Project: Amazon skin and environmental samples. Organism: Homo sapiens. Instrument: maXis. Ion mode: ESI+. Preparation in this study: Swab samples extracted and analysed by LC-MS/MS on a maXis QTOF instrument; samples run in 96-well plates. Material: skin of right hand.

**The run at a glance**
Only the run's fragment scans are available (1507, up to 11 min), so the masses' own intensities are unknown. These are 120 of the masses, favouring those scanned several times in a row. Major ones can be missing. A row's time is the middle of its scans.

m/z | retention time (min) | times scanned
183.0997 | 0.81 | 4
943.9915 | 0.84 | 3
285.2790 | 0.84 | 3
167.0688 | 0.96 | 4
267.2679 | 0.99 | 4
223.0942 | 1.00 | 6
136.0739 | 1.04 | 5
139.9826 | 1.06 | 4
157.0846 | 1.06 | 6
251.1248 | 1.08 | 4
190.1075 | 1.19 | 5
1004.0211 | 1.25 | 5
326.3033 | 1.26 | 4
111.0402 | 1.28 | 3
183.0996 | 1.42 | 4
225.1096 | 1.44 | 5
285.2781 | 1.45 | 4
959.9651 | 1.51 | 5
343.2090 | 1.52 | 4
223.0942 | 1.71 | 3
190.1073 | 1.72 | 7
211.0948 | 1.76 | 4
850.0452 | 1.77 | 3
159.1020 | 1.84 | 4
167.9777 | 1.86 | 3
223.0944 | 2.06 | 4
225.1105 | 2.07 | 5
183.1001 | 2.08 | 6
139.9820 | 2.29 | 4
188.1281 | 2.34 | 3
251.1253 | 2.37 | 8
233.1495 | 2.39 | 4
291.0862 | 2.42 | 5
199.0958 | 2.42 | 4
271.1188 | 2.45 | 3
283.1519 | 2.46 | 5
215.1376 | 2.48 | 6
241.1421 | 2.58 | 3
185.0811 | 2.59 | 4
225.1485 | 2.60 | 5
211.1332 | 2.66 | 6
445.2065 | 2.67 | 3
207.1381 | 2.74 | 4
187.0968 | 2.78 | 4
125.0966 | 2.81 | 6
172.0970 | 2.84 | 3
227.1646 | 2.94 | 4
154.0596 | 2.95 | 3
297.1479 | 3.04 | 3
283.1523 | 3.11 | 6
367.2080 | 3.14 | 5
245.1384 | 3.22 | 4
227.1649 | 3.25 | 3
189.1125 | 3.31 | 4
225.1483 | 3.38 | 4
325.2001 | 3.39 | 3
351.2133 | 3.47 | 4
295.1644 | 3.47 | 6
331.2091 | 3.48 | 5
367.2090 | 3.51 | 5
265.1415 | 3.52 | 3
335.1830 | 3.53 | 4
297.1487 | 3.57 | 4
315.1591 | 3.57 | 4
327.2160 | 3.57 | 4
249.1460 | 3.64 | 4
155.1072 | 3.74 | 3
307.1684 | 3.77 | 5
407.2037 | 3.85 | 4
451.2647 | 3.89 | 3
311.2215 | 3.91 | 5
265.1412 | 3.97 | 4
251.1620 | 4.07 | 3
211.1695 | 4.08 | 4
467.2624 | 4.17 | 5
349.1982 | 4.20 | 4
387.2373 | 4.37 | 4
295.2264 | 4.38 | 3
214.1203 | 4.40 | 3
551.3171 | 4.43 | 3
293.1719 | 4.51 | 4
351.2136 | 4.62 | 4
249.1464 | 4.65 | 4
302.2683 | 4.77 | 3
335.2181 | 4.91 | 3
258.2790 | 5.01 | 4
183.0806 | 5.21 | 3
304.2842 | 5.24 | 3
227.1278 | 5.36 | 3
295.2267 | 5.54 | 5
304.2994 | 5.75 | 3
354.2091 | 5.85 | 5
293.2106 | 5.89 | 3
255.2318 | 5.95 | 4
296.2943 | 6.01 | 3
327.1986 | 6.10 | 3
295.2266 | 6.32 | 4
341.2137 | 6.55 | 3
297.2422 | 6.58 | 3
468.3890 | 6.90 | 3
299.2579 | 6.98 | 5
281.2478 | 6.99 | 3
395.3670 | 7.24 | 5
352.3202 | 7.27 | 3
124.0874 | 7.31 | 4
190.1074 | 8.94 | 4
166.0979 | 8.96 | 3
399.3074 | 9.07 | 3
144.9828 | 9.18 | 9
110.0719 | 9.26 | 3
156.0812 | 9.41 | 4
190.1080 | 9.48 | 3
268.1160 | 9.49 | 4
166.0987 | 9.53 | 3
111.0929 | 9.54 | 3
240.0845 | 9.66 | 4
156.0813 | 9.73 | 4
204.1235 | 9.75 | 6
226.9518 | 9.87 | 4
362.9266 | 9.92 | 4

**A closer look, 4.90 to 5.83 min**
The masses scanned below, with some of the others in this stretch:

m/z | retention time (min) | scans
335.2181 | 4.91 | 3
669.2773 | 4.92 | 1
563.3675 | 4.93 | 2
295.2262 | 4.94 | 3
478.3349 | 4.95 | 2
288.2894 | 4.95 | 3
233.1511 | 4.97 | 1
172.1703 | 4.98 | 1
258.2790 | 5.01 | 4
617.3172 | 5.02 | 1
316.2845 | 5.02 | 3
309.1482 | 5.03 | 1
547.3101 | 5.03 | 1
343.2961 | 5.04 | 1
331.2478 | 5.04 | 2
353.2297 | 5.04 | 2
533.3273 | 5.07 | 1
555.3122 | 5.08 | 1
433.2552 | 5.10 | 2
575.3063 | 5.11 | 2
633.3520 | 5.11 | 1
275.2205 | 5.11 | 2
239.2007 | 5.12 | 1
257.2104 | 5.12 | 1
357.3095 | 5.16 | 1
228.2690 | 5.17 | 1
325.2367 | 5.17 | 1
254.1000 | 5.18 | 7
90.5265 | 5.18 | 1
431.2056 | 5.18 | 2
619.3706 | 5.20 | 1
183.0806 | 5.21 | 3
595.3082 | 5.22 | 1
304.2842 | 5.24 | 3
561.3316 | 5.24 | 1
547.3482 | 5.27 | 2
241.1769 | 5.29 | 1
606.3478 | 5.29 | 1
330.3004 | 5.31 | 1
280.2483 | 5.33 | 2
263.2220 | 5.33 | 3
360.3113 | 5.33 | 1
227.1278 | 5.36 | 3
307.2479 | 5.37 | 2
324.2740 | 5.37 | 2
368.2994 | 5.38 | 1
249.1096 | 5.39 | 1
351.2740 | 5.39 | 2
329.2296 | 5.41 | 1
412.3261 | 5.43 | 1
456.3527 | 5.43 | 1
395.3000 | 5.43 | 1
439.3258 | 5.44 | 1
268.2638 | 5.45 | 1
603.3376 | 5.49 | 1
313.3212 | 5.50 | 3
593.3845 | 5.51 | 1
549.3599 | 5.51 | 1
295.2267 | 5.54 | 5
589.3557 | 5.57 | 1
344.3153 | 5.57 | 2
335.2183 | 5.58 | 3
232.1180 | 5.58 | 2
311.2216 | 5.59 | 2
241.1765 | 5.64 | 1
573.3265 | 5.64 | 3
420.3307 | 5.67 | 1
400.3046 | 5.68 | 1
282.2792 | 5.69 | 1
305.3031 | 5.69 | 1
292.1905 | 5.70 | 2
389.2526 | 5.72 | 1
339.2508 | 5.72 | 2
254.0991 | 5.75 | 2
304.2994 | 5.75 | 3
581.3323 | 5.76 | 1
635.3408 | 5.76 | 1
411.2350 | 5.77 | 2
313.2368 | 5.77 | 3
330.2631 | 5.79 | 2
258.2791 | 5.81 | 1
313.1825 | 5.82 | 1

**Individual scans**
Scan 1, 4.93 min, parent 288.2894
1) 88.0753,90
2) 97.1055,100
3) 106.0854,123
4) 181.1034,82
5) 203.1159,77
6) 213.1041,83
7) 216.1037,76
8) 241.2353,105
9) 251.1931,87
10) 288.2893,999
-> Best ion formula, uncertain: C17H38NO2+.

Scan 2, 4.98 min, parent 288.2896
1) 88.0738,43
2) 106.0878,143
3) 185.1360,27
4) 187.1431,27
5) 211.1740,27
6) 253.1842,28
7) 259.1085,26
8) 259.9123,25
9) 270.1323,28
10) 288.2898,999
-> Best ion formula, uncertain: C17H38NO2+.

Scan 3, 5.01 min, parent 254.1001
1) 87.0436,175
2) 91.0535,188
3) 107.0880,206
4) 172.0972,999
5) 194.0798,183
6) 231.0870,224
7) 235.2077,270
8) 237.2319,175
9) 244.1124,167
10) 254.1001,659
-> Mass differences fit C2H4O2 to 194.0798. By mass alone: 91.0535 C7H7+, 87.0436 C4H7O2+. Possible markers: 91.0535 (benzyl or tropylium).

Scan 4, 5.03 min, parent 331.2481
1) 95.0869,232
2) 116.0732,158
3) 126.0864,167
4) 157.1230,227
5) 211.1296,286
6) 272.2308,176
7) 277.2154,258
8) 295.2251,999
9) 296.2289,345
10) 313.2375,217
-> C18H35O5+; most likely C18H34O5 as [M+H]+. No structure assigned. Much of the strong signal is not assigned to this ion.

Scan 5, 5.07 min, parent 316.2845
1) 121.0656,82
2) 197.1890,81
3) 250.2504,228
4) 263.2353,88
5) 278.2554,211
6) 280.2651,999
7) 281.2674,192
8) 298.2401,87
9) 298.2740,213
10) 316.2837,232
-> Ion formula C18H38NO3+; adduct and structure open.
Peak formulas, by exact mass:
  m/z 121.0656 C8H9O+
  m/z 197.1890 C13H25O+
  m/z 263.2353 C18H31O+
  m/z 280.2651 C18H34NO+
  m/z 298.2740 C18H36NO2+
  m/z 316.2837 C18H38NO3+ precursor
Candidates, with the chance of each:
  FA 18:1+1O, CCCCCCCCC1OC1CCCCCCCC(=O)O as [M+NH4]+ (24%)
  Prosopine, CC(O)CCCCCCCCCCC1CCC(O)C(CO)N1 as [M+H]+ (7%)
  none of these (69%)

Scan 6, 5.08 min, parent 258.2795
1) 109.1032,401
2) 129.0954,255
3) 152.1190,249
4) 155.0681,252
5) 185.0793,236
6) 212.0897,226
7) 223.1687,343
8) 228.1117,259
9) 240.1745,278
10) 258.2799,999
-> Best ion formula, uncertain: C16H36NO+. Much of the strong signal is not assigned to this ion.

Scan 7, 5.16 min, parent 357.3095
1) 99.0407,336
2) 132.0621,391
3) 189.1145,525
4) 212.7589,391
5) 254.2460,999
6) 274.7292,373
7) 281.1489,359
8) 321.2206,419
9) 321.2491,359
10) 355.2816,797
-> Not annotated.

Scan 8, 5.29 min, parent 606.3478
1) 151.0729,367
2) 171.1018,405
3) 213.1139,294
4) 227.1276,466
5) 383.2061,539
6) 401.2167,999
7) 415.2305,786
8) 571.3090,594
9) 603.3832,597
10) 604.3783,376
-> Best ion formula, uncertain: C29H52NO12+. Another ion of the same compound would help confirm this.

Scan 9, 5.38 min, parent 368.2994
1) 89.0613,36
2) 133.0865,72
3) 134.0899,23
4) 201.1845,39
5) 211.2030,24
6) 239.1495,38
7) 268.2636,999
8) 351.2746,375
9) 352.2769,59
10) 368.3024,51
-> Ion formula C18H42NO6+; adduct and structure open. Likely class: Organooxygen compounds.
Peak formulas, by exact mass:
  m/z 133.0865 C6H13O3+
  m/z 268.2636 C17H34NO+
  m/z 351.2746 C18H39O6+
  m/z 368.3024 C18H42NO6+ precursor

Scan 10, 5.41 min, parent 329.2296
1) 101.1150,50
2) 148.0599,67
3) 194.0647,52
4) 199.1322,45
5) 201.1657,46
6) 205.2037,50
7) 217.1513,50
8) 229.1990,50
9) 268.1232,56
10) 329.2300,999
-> Best ion formula, uncertain: C16H34NaO5+. Another ion of the same compound would help confirm this.

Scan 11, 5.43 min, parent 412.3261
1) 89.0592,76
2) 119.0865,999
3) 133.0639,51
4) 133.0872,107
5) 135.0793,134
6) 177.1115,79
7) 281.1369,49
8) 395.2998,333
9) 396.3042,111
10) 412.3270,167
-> C20H46NO7+; most likely C20H42O7 as [M+NH4]+. No structure assigned. Likely class: Organooxygen compounds.
Peak formulas, by exact mass:
  m/z 89.0592 C4H9O2+
  m/z 119.0865 C9H11+
  m/z 133.0639 C9H9O+
  m/z 177.1115 C8H17O4+
  m/z 395.2998 C20H43O7+
  m/z 412.3270 C20H46NO7+ precursor
Candidates for C20H42O7 [M+NH4]+, with the chance of each:
  CCCCCCCCOCCOCCOCCOCCOCCOCCO (47%)
  none of these (53%)

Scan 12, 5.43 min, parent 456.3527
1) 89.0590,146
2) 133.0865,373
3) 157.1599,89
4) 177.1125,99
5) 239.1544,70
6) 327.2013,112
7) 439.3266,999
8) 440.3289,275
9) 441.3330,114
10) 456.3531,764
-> C22H50NO8+; most likely C22H46O8 as [M+NH4]+. No structure assigned. Likely class: Organooxygen compounds.
Peak formulas, by exact mass:
  m/z 89.0590 C4H9O2+
  m/z 133.0865 C6H13O3+
  m/z 177.1125 C8H17O4+
  m/z 327.2013 C14H31O8+
  m/z 439.3266 C22H47O8+
  m/z 456.3531 C22H50NO8+ precursor
Candidates for C22H46O8 [M+NH4]+, with the chance of each:
  CCCCCCCCOCCOCCOCCOCCOCCOCCOCCO (27%)
  CCCCC(CC)COCCOCCOCCOCCOCCOCCOCCO (3%)
  none of these (70%)

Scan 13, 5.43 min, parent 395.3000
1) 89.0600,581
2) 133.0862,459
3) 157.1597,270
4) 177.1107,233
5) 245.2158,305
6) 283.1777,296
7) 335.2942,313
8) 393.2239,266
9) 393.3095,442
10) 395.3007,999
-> Appears at about the same time as scan 11, and together they fit one molecule, C20H42O7, as [M+NH4]+ there and [M+H]+ here. That would make the ion C20H43O7+.

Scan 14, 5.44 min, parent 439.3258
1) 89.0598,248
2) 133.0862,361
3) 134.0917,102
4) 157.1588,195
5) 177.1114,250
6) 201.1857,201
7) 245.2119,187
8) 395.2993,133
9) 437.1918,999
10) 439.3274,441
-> Appears at about the same time as scan 12, and the two masses fit one molecule, C22H46O8, as [M+NH4]+ there and [M+H]+ here. That would make the ion C22H47O8+.
Peak formulas, by exact mass:
  m/z 89.0598 C4H9O2+
  m/z 133.0862 C6H13O3+
  m/z 157.1588 C10H21O+
  m/z 177.1114 C8H17O4+
  m/z 201.1857 C12H25O2+
  m/z 245.2119 C14H29O3+
  m/z 395.2993 C20H43O7+
  m/z 439.3274 C22H47O8+ precursor
Candidates for C22H46O8 [M+H]+, with the chance of each:
  CCCCCCCCOCCOCCOCCOCCOCCOCCOCCO (19%)
  none of these (81%)

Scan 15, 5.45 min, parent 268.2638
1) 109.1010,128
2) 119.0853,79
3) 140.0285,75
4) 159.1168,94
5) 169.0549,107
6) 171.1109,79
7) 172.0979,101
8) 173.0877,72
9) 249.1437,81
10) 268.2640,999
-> Best ion formula, uncertain: C17H34NO+.

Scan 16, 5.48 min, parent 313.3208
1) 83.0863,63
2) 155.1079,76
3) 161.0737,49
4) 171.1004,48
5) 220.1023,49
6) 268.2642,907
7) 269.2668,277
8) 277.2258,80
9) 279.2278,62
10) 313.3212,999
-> Best ion formula, uncertain: C19H41N2O+. This scan alone may not settle the call.
Peak formulas, by exact mass:
  m/z 83.0863 C6H11+
  m/z 268.2642 C17H34NO+
  m/z 313.3212 C19H41N2O+ precursor

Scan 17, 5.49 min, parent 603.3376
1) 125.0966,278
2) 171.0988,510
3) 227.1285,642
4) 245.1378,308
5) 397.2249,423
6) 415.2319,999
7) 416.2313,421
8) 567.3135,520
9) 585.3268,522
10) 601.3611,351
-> Best ion formula, uncertain: C30H51O12+.
Peak formulas, by exact mass:
  m/z 125.0966 C8H13O+
  m/z 227.1285 C12H19O4+
  m/z 245.1378 C12H21O5+
  m/z 415.2319 C21H35O8+
  m/z 567.3135 C30H47O10+
  m/z 585.3268 C30H49O11+

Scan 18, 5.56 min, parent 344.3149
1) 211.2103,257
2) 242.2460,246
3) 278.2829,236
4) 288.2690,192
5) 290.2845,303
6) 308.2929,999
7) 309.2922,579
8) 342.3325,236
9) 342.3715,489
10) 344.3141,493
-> Best ion formula, uncertain: C20H42NO3+.

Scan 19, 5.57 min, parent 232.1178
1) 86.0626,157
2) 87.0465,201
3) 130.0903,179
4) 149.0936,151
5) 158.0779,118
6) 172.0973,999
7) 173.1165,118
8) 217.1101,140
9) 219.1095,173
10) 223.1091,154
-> Best ion formula, uncertain: C10H18NO5+. This scan alone may not settle the call.

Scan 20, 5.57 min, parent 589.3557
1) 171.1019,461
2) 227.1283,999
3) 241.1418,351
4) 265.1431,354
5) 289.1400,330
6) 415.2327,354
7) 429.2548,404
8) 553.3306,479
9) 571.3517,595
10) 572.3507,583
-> Unassigned.

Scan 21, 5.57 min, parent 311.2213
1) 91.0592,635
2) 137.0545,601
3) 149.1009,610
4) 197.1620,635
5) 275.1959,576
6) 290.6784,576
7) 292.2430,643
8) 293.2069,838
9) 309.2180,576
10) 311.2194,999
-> Best ion formula, uncertain: C18H31O4+. This scan alone may not settle the call. Much of the strong signal is not assigned to this ion.

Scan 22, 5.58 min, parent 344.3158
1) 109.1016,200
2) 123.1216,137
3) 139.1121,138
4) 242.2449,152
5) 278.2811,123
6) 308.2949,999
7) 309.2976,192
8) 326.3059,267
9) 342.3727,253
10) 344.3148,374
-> Ion formula C20H42NO3+; adduct and structure open.
Peak formulas, by exact mass:
  m/z 109.1016 C8H13+
  m/z 139.1121 C9H15O+
  m/z 308.2949 C20H38NO+
  m/z 326.3059 C20H40NO2+
  m/z 344.3148 C20H42NO3+ precursor

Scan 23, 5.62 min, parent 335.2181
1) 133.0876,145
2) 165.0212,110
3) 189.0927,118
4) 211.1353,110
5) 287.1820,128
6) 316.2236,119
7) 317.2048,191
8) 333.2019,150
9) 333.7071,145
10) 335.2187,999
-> Best ion formula, uncertain: C18H32NaO4+. This scan alone may not settle the call.

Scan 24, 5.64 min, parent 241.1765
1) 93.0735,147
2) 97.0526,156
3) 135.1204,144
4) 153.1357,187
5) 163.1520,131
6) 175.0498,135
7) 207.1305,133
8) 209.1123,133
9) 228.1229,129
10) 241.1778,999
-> Best ion formula, uncertain: C12H26NaO3+. This scan alone may not settle the call. Much of the strong signal is not assigned to this ion.

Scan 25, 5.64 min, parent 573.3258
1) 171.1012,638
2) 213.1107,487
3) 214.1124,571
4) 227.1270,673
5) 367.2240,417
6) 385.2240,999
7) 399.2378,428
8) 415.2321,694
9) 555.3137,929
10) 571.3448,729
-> Mass differences fit H2O to 555.3137.

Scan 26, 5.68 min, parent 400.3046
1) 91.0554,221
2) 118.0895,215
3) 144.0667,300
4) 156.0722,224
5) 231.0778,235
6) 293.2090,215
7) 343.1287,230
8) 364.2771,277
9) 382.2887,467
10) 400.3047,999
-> Best ion formula, uncertain: C22H42NO5+. This scan alone may not settle the call. Much of the strong signal is not assigned to this ion.

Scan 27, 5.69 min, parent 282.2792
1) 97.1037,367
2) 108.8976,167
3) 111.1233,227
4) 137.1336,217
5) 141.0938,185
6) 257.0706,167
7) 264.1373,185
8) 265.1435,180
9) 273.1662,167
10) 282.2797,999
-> Best ion formula, uncertain: C18H36NO+. Much of the strong signal is not assigned to this ion.

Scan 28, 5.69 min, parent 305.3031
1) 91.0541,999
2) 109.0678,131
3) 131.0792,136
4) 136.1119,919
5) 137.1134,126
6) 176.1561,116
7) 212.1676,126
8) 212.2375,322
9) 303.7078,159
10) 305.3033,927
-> Best ion formula, uncertain: C21H38N+. The selected precursor is its M+1 isotope peak.

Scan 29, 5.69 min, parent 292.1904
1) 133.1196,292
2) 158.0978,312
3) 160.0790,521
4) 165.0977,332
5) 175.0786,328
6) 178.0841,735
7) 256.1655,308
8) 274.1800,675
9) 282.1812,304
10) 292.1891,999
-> C17H26NO3+; most likely C17H25NO3 as [M+H]+. No structure assigned. Much of the strong signal is not assigned to this ion.

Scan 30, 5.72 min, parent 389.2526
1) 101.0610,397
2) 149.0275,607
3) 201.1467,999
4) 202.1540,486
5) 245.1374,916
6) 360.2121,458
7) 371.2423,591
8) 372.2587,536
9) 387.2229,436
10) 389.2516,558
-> Best ion formula, uncertain: C20H37O7+. This scan alone may not settle the call. Much of the strong signal is not assigned to this ion.

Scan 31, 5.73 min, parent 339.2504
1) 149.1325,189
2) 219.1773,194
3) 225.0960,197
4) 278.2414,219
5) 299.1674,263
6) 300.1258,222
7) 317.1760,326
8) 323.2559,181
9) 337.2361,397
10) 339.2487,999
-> Best ion formula, uncertain: C18H36NaO4+. This scan alone may not settle the call. Much of the strong signal is not assigned to this ion.

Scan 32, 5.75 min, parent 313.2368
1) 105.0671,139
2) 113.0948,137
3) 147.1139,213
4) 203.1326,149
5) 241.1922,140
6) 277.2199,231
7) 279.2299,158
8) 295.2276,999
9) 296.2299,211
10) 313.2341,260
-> Best ion formula, uncertain: C18H33O4+.

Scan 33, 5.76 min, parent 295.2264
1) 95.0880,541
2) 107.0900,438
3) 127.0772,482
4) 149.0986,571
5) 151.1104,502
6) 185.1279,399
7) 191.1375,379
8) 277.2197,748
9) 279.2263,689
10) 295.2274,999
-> Best ion formula, uncertain: C18H31O3+. Much of the strong signal is not assigned to this ion.

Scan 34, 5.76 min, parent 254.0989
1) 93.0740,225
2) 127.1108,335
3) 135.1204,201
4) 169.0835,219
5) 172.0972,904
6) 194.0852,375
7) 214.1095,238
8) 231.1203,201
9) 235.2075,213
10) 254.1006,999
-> No annotation.

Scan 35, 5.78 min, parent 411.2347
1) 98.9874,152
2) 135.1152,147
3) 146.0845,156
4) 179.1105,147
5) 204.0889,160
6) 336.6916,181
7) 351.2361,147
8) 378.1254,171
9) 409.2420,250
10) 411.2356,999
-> Best ion formula, uncertain: C20H36NaO7+. Another ion of the same compound would help confirm this.

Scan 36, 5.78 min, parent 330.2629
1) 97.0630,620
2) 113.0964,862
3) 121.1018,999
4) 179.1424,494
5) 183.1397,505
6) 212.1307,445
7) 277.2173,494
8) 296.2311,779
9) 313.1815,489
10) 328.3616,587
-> Best ion formula, uncertain: C18H36NO4+. Much of the strong signal is not assigned to this ion.

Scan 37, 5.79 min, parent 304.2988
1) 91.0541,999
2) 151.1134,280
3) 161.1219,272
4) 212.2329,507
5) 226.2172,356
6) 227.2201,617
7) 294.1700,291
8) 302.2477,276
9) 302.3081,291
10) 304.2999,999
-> Ion formula C21H38N+; adduct and structure open. This scan alone may not settle the call. Much of the strong signal is not assigned to this ion.

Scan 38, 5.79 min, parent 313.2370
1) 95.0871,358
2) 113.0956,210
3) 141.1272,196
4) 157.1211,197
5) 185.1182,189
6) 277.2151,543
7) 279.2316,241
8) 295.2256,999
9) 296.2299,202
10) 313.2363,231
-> Ion formula C18H33O4+; adduct and structure open.
Peak formulas, by exact mass:
  m/z 113.0956 C7H13O+
  m/z 141.1272 C9H17O+
  m/z 185.1182 C10H17O3+
  m/z 277.2151 C18H29O2+
  m/z 295.2256 C18H31O3+
  m/z 313.2363 C18H33O4+ precursor

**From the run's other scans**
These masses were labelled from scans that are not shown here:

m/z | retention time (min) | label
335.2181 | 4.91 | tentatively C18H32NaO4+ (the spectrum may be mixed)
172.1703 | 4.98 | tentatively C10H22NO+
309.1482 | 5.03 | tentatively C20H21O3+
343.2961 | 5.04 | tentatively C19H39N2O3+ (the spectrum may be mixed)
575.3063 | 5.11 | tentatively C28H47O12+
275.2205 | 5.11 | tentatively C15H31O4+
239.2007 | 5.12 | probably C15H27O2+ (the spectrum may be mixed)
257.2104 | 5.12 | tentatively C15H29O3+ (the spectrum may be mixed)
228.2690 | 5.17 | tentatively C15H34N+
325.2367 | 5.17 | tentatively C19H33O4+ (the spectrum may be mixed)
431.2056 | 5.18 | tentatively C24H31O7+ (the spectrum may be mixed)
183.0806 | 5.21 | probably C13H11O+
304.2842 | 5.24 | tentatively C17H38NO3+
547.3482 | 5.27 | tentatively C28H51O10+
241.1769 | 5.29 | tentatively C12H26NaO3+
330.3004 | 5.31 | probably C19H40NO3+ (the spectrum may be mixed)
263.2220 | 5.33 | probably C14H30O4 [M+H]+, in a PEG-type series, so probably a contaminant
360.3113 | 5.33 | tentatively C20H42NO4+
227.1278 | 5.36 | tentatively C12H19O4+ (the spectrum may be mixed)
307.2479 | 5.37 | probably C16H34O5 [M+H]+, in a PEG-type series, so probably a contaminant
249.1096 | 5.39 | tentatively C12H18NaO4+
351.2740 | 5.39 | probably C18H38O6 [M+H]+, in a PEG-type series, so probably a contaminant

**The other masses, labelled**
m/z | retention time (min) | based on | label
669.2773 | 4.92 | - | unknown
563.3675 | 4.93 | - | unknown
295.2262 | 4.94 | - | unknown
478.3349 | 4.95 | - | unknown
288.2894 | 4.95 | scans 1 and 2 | tentatively C17H38NO2+
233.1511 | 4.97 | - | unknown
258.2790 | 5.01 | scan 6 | tentatively C16H36NO+ (the spectrum may be mixed)
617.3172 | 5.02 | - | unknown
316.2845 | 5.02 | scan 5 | C18H38NO3+
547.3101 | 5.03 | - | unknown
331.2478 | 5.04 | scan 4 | probably C18H34O5 [M+H]+ (the spectrum may be mixed)
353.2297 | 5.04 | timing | probably [M+Na]+ of the molecule that gives 331.2478 (C18H34O5)
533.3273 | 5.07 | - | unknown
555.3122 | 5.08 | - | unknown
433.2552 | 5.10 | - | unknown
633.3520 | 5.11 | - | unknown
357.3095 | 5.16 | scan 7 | unknown
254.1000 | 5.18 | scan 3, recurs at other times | unknown (perhaps background, or a peak's tail)
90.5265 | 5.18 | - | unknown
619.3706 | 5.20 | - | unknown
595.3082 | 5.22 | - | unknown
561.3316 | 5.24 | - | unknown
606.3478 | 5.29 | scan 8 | tentatively C29H52NO12+
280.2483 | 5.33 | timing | probably [M+NH4]+ of the molecule that gives 263.2220 (C14H30O4), in a PEG-type series, so probably a contaminant
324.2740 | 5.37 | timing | probably [M+NH4]+ of the molecule that gives 307.2479 (C16H34O5), in a PEG-type series, so probably a contaminant
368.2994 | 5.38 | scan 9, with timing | probably [M+NH4]+ of the molecule that gives 351.2740 (C18H38O6), in a PEG-type series, so probably a contaminant
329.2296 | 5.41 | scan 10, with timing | probably [M+Na]+ of the molecule that gives 307.2479 (C16H34O5), in a PEG-type series, so probably a contaminant
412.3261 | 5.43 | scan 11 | probably C20H42O7 [M+NH4]+, in a PEG-type series, so probably a contaminant
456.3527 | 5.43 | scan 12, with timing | probably [M+NH4]+ of the molecule that gives 439.3258 (C22H46O8), in a PEG-type series, so probably a contaminant
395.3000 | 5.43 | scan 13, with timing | probably [M+H]+ of the molecule that gives 412.3261 (C20H42O7), in a PEG-type series, so probably a contaminant
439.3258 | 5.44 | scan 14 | probably C22H46O8 [M+H]+, in a PEG-type series, so probably a contaminant
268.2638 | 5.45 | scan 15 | tentatively C17H34NO+
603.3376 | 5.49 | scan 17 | tentatively C30H51O12+
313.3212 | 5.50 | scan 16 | tentatively C19H41N2O+
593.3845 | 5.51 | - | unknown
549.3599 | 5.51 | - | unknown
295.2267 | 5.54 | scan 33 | tentatively C18H31O3+ (the spectrum may be mixed)
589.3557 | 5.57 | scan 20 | unknown
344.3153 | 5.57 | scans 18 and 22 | tentatively C20H42NO3+
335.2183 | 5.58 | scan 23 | tentatively C18H32NaO4+
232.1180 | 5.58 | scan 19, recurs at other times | tentatively C10H18NO5+ (perhaps background, or a peak's tail)
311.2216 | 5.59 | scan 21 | tentatively C18H31O4+ (the spectrum may be mixed)
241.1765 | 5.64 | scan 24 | tentatively C12H26NaO3+ (the spectrum may be mixed)
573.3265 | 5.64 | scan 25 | unknown
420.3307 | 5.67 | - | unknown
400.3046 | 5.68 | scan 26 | tentatively C22H42NO5+ (the spectrum may be mixed)
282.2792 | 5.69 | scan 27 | tentatively C18H36NO+ (the spectrum may be mixed)
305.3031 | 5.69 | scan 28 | perhaps an isotope peak of C21H38N+
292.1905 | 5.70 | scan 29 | probably C17H25NO3 [M+H]+ (the spectrum may be mixed)
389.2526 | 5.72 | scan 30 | tentatively C20H37O7+ (the spectrum may be mixed)
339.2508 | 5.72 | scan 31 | tentatively C18H36NaO4+ (the spectrum may be mixed)
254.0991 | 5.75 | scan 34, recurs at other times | unknown (perhaps background, or a peak's tail)
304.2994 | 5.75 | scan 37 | probably C21H38N+ (the spectrum may be mixed)
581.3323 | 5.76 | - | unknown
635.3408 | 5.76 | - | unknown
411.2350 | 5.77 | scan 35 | tentatively C20H36NaO7+
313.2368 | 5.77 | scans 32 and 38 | tentatively C18H33O4+
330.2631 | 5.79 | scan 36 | tentatively C18H36NO4+ (the spectrum may be mixed)
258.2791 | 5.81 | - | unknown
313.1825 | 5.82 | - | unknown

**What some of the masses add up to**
- At 5.04 min, 2 masses probably come from one molecule, C18H34O5: 331.2478 [M+H]+ and 353.2297 [M+Na]+.
- At 5.33 min, 2 masses probably come from one molecule, C14H30O4, in a PEG-type series, so probably a contaminant: 263.2220 [M+H]+ and 280.2483 [M+NH4]+.
- At 5.37 min, 3 masses probably come from one molecule, C16H34O5, in a PEG-type series, so probably a contaminant: 307.2479 [M+H]+, 329.2296 [M+Na]+ and 324.2740 [M+NH4]+.
- At 5.39 min, 2 masses probably come from one molecule, C18H38O6, in a PEG-type series, so probably a contaminant: 351.2740 [M+H]+ and 368.2994 [M+NH4]+.
- At 5.43 min, 2 masses probably come from one molecule, C20H42O7, in a PEG-type series, so probably a contaminant: 412.3261 [M+NH4]+ and 395.3000 [M+H]+.
- At 5.44 min, 2 masses probably come from one molecule, C22H46O8, in a PEG-type series, so probably a contaminant: 439.3258 [M+H]+ and 456.3527 [M+NH4]+.